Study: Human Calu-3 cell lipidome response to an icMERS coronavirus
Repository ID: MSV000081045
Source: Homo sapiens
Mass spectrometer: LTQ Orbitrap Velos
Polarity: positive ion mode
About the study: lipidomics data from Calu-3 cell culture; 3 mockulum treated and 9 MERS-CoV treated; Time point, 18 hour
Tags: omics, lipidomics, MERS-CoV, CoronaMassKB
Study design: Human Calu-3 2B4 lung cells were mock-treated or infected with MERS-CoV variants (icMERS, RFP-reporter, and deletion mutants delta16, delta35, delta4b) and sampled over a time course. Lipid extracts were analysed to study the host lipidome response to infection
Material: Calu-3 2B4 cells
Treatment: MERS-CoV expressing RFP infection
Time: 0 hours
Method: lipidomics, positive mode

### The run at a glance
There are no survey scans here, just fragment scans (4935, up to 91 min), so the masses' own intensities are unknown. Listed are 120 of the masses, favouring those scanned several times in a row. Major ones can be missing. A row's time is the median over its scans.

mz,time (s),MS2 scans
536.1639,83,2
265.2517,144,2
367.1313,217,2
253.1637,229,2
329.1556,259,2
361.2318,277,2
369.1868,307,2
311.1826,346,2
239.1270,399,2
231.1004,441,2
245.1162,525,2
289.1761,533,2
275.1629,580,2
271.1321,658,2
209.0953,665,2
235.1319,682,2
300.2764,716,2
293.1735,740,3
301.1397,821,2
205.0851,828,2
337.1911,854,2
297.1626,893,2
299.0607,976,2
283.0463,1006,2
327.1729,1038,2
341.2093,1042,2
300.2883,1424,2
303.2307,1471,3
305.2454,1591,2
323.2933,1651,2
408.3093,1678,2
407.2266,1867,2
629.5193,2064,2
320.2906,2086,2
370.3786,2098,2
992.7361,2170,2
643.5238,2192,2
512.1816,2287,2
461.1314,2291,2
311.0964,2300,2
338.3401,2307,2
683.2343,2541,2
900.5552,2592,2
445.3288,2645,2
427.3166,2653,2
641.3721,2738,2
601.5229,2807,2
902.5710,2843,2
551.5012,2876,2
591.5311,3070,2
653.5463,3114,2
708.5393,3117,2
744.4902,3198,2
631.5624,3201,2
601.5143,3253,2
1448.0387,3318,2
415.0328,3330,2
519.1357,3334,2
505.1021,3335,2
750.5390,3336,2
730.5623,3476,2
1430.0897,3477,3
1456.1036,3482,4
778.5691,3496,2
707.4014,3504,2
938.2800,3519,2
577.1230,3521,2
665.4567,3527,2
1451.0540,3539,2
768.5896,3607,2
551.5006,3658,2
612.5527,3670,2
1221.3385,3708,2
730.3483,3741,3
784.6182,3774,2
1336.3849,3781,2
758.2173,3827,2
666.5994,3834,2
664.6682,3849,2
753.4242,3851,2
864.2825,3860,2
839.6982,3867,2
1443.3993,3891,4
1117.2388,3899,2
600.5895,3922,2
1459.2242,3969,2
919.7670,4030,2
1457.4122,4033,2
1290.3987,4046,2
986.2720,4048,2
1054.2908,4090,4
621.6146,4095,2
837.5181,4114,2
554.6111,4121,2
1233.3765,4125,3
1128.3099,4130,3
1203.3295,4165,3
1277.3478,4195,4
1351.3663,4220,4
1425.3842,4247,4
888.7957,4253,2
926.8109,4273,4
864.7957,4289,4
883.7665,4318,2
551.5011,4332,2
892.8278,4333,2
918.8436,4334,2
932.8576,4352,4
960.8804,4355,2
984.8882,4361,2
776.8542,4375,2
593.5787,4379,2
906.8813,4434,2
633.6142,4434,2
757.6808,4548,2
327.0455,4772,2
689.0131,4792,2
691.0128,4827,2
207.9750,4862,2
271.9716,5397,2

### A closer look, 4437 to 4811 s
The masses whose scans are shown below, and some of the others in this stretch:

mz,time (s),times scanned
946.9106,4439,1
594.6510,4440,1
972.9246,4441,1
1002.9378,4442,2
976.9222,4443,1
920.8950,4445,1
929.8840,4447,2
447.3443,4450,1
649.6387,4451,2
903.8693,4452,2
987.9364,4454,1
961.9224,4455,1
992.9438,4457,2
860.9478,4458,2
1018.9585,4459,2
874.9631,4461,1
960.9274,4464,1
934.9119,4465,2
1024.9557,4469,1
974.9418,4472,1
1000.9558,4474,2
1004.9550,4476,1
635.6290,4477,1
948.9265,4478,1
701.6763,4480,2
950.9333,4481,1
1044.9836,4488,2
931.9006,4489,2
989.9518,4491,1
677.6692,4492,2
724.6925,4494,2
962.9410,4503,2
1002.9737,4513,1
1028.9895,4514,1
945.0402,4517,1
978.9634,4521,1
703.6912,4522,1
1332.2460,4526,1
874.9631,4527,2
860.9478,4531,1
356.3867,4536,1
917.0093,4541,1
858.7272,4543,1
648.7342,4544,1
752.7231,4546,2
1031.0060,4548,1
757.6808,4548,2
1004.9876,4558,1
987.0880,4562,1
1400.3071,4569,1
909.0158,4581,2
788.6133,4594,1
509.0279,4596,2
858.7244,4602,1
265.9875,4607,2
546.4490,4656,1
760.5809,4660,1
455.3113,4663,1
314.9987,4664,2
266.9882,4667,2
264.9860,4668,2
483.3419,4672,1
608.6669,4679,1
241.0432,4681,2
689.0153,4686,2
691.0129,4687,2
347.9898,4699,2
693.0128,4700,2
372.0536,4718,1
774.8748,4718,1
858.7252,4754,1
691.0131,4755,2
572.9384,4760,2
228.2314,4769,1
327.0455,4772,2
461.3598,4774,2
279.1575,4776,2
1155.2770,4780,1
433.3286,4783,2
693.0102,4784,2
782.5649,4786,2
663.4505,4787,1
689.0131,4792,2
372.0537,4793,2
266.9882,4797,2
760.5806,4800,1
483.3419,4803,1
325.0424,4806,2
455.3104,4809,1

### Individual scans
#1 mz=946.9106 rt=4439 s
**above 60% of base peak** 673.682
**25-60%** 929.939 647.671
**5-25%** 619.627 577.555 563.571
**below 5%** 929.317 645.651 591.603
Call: Ion formula probably C61H120NO5+.
Annotated peaks:
- 673.682 C46H89O2+
- 647.671 C44H87O2+
- 577.555 C38H73O3+

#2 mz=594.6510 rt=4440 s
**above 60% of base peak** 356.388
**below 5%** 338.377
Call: Ion formula probably C40H84NO+. A better scan would help confirm this. Estimated probability 0.90.
Annotated peaks:
- 356.388 C23H50NO+

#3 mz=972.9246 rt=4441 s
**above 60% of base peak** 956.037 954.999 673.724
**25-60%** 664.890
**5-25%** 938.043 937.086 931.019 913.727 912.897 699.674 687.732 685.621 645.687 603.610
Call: Ion formula probably C63H122NO5+.

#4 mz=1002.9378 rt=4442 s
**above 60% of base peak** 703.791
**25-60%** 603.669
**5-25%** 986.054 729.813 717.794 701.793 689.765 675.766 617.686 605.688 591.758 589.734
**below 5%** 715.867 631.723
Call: Ion formula probably C64H124NO6+. Estimated probability 0.79.

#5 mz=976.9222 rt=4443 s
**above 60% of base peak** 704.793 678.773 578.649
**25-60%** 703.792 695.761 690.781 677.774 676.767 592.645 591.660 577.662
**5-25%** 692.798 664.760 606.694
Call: Ion formula probably C62H122NO6+.

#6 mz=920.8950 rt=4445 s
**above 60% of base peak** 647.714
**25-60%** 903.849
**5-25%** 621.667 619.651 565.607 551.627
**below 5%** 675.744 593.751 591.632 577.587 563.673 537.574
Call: Ion formula probably C59H118NO5+. A better scan would help confirm this.

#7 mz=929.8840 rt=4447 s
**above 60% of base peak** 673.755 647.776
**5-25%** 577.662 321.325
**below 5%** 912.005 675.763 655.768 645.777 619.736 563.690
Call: Ion formula probably C61H117O5+.
Annotated peaks:
- 673.755 C48H97+
- 577.662 C41H85+

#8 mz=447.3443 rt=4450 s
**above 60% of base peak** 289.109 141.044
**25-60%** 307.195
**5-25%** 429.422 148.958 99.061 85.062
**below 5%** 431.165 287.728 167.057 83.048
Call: Ion formula probably C28H47O4+. A better scan would help confirm this. Some main peaks are unassigned, so the spectrum may be mixed.

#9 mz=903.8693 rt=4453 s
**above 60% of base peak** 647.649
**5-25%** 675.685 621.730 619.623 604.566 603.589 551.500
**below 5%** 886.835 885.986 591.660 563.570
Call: Ion formula probably C59H115O5+. This ion alone may not settle the call.

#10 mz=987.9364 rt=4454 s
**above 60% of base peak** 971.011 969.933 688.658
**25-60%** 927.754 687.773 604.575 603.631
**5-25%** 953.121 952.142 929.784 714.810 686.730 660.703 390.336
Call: Ion formula probably C63H123N2O5+. This ion alone may not settle the call. Estimated probability 0.53.
Annotated peaks:
- 969.933 C63H121N2O4+ (loss of H2O)
- 688.658 C45H86NO3+
- 687.773 C49H99+
- 660.703 C45H90NO+
- 390.336 C25H44NO2+

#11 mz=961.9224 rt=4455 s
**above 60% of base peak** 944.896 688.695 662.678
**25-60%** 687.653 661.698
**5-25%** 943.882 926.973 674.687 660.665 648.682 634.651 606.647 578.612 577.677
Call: Ion formula probably C61H121N2O5+. This ion alone may not settle the call. Estimated probability 0.58.
Annotated peaks:
- 944.896 C61H118NO5+ (loss of NH3)
- 688.695 C46H90NO2+
- 687.653 C45H85NO3+•
- 662.678 C44H88NO2+
- 661.698 C44H89N2O+
- 660.665 C44H86NO2+
- 634.651 C42H84NO2+

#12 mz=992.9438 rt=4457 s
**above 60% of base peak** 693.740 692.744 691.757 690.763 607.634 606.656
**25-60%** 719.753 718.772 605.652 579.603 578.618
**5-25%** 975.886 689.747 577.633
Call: Ion formula probably C63H124NO6+. The selected precursor is its M+2 isotope peak.

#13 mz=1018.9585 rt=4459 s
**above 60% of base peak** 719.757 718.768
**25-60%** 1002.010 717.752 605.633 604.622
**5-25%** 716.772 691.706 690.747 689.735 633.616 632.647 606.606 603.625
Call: The ion is C65H126NO6+. The selected precursor is its M+2 isotope peak.

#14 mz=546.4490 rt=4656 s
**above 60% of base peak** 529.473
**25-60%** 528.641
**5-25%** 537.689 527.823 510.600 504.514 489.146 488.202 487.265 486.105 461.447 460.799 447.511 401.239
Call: Ion formula probably C34H60NO4+. A better scan would help confirm this. Some main peaks are unassigned, so the spectrum may be mixed.

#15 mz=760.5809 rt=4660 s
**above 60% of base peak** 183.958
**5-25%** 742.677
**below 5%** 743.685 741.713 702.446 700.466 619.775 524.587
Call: Ion formula probably C42H83NO8P+. A better scan would help confirm this. Some main peaks are unassigned, so the spectrum may be mixed.

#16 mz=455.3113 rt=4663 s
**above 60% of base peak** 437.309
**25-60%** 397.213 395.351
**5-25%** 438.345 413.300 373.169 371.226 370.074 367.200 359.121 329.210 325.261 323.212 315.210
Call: Ion formula probably C27H44NaO4+. This ion alone may not settle the call.

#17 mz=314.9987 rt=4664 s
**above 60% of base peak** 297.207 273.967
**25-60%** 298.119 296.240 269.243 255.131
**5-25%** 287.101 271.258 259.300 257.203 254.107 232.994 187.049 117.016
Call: Reads as inorganic or metal-containing ion. A better scan would help confirm this. Estimated probability 0.78.

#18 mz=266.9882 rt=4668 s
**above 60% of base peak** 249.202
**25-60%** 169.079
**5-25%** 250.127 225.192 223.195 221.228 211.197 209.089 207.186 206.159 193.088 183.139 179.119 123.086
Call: Reads as inorganic or metal-containing ion. A better scan would help confirm this. Estimated probability 0.78.

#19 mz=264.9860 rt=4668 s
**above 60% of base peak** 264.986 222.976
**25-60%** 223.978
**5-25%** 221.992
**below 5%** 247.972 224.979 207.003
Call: Losses from the precursor: C2H2O to 222.976. Candidate ion formulas, none certain: C4H11O9P2+, score 0.18. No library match.

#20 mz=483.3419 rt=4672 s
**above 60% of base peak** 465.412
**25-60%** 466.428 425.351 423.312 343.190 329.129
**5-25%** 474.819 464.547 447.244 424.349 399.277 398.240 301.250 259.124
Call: Ion formula probably C29H48NaO4+. This ion alone may not settle the call.

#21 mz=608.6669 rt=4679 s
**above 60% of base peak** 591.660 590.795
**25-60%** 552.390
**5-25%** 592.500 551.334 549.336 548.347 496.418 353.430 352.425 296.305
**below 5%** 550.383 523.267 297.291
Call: Reads as inorganic or metal-containing ion. Estimated probability 0.80.

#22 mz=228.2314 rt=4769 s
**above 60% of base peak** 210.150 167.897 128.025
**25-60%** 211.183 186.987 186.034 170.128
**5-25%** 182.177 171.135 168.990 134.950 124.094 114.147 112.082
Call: Ion formula probably C14H30NO+. A better scan would help confirm this. Some main peaks are unassigned, so the spectrum may be mixed.

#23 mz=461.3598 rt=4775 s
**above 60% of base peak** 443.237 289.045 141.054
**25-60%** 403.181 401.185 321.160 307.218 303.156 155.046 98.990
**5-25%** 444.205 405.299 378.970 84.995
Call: Ion formula probably C29H49O4+. A better scan would help confirm this. Some main peaks are unassigned, so the spectrum may be mixed.

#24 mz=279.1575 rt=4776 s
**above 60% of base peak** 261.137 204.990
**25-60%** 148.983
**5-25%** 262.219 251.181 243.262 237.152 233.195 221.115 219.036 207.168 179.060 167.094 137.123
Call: The ion is C16H23O4+. A better scan would help confirm this. Some main peaks are unassigned, so the spectrum may be mixed.

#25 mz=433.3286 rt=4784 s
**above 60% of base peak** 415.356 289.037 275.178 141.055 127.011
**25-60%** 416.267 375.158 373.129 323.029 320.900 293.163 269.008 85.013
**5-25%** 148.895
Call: Ion formula probably C27H45O4+. Some main peaks are unassigned, so the spectrum may be mixed.

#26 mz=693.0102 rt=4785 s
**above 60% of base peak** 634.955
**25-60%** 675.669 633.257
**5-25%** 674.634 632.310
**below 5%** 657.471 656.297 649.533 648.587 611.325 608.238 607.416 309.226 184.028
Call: Reads as inorganic or metal-containing ion. A better scan would help confirm this. Estimated probability 0.78.

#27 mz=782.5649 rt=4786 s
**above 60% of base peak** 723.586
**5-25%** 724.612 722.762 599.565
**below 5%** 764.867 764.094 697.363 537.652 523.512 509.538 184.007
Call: Ion formula probably C44H81NO8P+. Some main peaks are unassigned, so the spectrum may be mixed.

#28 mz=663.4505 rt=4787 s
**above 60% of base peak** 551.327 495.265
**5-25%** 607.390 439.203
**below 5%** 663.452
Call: [M+H]+ of C42H63O4P; best candidate, uncertain: Tris(2,4-di-tert-butylphenyl)phosphate, CC(C)(C)c1ccc(OP(=O)(Oc2ccc(C(C)(C)C)cc2C(C)(C)C)Oc2ccc(C(C)(C)C)cc2C(C)(C)C)c(C(C)(C)C)c1. Estimated probability 0.54. Likely class: Organic phosphoric acids and derivatives.
Annotated peaks:
- 663.452 C42H64O4P+ (precursor)
- 607.390 C38H56O4P+ (loss of C4H8)
- 551.327 C34H48O4P+
- 495.265 C30H40O4P+
- 439.203 C26H32O4P+
Candidates for C42H63O4P [M+H]+, with the chance of each:
- Tris(2,4-di-tert-butylphenyl)phosphate, CC(C)(C)c1ccc(OP(=O)(Oc2ccc(C(C)(C)C)cc2C(C)(C)C)Oc2ccc(C(C)(C)C)cc2C(C)(C)C)c(C(C)(C)C)c1, p=54%
- tris(3,5-ditert-butylphenyl) phosphate, CC(C)(C)c1cc(OP(=O)(Oc2cc(C(C)(C)C)cc(C(C)(C)C)c2)Oc2cc(C(C)(C)C)cc(C(C)(C)C)c2)cc(C(C)(C)C)c1, p=4%
- none of these, p=42%

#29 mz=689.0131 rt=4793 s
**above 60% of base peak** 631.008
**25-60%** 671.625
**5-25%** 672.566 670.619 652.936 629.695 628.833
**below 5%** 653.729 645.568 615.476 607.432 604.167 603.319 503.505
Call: Reads as inorganic or metal-containing ion. A better scan would help confirm this. Estimated probability 0.76.

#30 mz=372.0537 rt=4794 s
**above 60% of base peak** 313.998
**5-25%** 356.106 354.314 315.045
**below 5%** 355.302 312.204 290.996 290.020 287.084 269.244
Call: Reads as inorganic or metal-containing ion. A better scan would help confirm this. Estimated probability 0.63.

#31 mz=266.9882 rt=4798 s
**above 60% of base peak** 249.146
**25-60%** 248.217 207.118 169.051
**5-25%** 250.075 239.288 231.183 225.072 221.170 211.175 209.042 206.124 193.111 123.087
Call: Reads as inorganic or metal-containing ion. A better scan would help confirm this. Estimated probability 0.78.

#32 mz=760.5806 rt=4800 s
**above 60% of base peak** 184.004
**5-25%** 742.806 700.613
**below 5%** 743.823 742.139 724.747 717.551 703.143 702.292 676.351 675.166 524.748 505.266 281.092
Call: Ion formula probably C42H83NO8P+. A better scan would help confirm this.

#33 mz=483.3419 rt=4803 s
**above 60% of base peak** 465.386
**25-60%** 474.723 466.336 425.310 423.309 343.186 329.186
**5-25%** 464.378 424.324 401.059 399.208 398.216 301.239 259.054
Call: The ion is C29H48NaO4+. A better scan would help confirm this.

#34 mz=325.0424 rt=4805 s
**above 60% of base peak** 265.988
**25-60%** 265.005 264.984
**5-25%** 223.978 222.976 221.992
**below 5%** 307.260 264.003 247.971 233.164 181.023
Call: Reads as calcium adduct ion (CaC16H15NO2S+). Estimated probability 0.63.

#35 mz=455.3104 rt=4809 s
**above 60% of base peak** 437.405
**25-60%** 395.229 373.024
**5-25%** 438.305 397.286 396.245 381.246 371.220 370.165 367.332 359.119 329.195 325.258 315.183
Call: Ion formula probably C27H44NaO4+. This ion alone may not settle the call.

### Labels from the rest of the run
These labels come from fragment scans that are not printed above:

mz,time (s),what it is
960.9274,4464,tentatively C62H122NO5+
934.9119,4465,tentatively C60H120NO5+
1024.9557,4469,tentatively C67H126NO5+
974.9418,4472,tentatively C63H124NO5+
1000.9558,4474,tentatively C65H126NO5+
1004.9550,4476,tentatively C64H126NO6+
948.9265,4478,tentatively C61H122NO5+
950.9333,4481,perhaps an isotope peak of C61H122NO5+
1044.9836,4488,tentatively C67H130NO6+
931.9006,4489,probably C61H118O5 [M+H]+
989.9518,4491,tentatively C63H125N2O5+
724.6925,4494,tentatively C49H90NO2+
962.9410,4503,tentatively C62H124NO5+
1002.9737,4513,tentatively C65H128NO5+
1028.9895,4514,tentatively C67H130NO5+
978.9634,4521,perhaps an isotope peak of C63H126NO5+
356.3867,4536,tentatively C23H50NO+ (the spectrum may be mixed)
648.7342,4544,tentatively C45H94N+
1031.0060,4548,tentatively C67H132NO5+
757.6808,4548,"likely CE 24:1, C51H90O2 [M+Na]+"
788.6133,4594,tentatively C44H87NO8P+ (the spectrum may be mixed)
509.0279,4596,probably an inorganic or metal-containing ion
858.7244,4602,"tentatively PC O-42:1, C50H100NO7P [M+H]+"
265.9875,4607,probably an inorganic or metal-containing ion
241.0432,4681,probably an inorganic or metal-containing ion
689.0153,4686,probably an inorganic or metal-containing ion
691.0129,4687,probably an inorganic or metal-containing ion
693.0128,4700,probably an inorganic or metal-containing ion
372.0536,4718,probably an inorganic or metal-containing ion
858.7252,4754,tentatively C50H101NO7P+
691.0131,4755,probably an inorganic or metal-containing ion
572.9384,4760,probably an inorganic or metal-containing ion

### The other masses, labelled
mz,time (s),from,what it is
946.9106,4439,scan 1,tentatively C61H120NO5+
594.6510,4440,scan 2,tentatively C40H84NO+
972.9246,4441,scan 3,tentatively C63H122NO5+
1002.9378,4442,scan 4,tentatively C64H124NO6+
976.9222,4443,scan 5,tentatively C62H122NO6+
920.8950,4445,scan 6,tentatively C59H118NO5+
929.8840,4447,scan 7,tentatively C61H117O5+
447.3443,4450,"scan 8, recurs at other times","tentatively C28H47O4+ (the spectrum may be mixed) (perhaps background, or a peak's tail)"
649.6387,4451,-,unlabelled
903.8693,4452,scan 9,tentatively C59H115O5+
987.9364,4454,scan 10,tentatively C63H123N2O5+
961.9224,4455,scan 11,tentatively C61H121N2O5+
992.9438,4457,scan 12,perhaps an isotope peak of C63H124NO6+
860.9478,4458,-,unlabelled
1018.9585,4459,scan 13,perhaps an isotope peak of C65H126NO6+
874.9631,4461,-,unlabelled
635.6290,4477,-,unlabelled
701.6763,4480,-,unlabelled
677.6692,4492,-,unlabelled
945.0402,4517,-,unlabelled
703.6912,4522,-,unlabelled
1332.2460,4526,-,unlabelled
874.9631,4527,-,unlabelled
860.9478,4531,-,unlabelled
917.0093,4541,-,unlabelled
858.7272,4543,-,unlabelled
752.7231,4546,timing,probably [M+NH4]+ of the molecule that gives 757.6808 (likely CE 24:1)
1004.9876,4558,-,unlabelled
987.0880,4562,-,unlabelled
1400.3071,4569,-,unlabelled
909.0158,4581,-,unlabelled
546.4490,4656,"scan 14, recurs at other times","tentatively C34H60NO4+ (the spectrum may be mixed) (perhaps background, or a peak's tail)"
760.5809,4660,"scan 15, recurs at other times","tentatively C42H83NO8P+ (the spectrum may be mixed) (perhaps background, or a peak's tail)"
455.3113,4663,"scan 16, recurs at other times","tentatively C27H44NaO4+ (perhaps background, or a peak's tail)"
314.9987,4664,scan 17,probably an inorganic or metal-containing ion
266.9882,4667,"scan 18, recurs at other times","probably an inorganic or metal-containing ion (perhaps background, or a peak's tail)"
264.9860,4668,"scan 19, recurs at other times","unlabelled (perhaps background, or a peak's tail)"
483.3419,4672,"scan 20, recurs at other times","tentatively C29H48NaO4+ (perhaps background, or a peak's tail)"
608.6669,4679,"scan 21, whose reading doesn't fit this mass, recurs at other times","unlabelled (perhaps background, or a peak's tail)"
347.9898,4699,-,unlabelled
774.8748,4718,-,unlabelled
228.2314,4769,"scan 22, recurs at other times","tentatively C14H30NO+ (the spectrum may be mixed) (perhaps background, or a peak's tail)"
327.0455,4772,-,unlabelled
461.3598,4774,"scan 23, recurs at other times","tentatively C29H49O4+ (the spectrum may be mixed) (perhaps background, or a peak's tail)"
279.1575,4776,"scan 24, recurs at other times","probably C16H23O4+ (the spectrum may be mixed) (perhaps background, or a peak's tail)"
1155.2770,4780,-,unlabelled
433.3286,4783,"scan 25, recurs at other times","tentatively C27H45O4+ (the spectrum may be mixed) (perhaps background, or a peak's tail)"
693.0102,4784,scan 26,probably an inorganic or metal-containing ion
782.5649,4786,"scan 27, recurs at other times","tentatively C44H81NO8P+ (the spectrum may be mixed) (perhaps background, or a peak's tail)"
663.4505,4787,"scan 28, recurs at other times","tentatively Tris(2,4-di-tert-butylphenyl)phosphate, C42H63O4P [M+H]+, usually a lab contaminant (perhaps background, or a peak's tail)"
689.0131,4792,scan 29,probably an inorganic or metal-containing ion
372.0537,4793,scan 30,probably an inorganic or metal-containing ion
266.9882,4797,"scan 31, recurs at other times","probably an inorganic or metal-containing ion (perhaps background, or a peak's tail)"
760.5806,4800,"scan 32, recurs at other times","tentatively C42H83NO8P+ (perhaps background, or a peak's tail)"
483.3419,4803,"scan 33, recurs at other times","probably C29H48NaO4+ (perhaps background, or a peak's tail)"
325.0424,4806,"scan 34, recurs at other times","probably a calcium adduct ion (perhaps background, or a peak's tail)"
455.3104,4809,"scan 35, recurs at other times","tentatively C27H44NaO4+ (perhaps background, or a peak's tail)"

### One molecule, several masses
- At 4548 s, 2 masses probably come from one molecule, likely CE 24:1 (C51H90O2): 757.6808 [M+Na]+ and 752.7231 [M+NH4]+.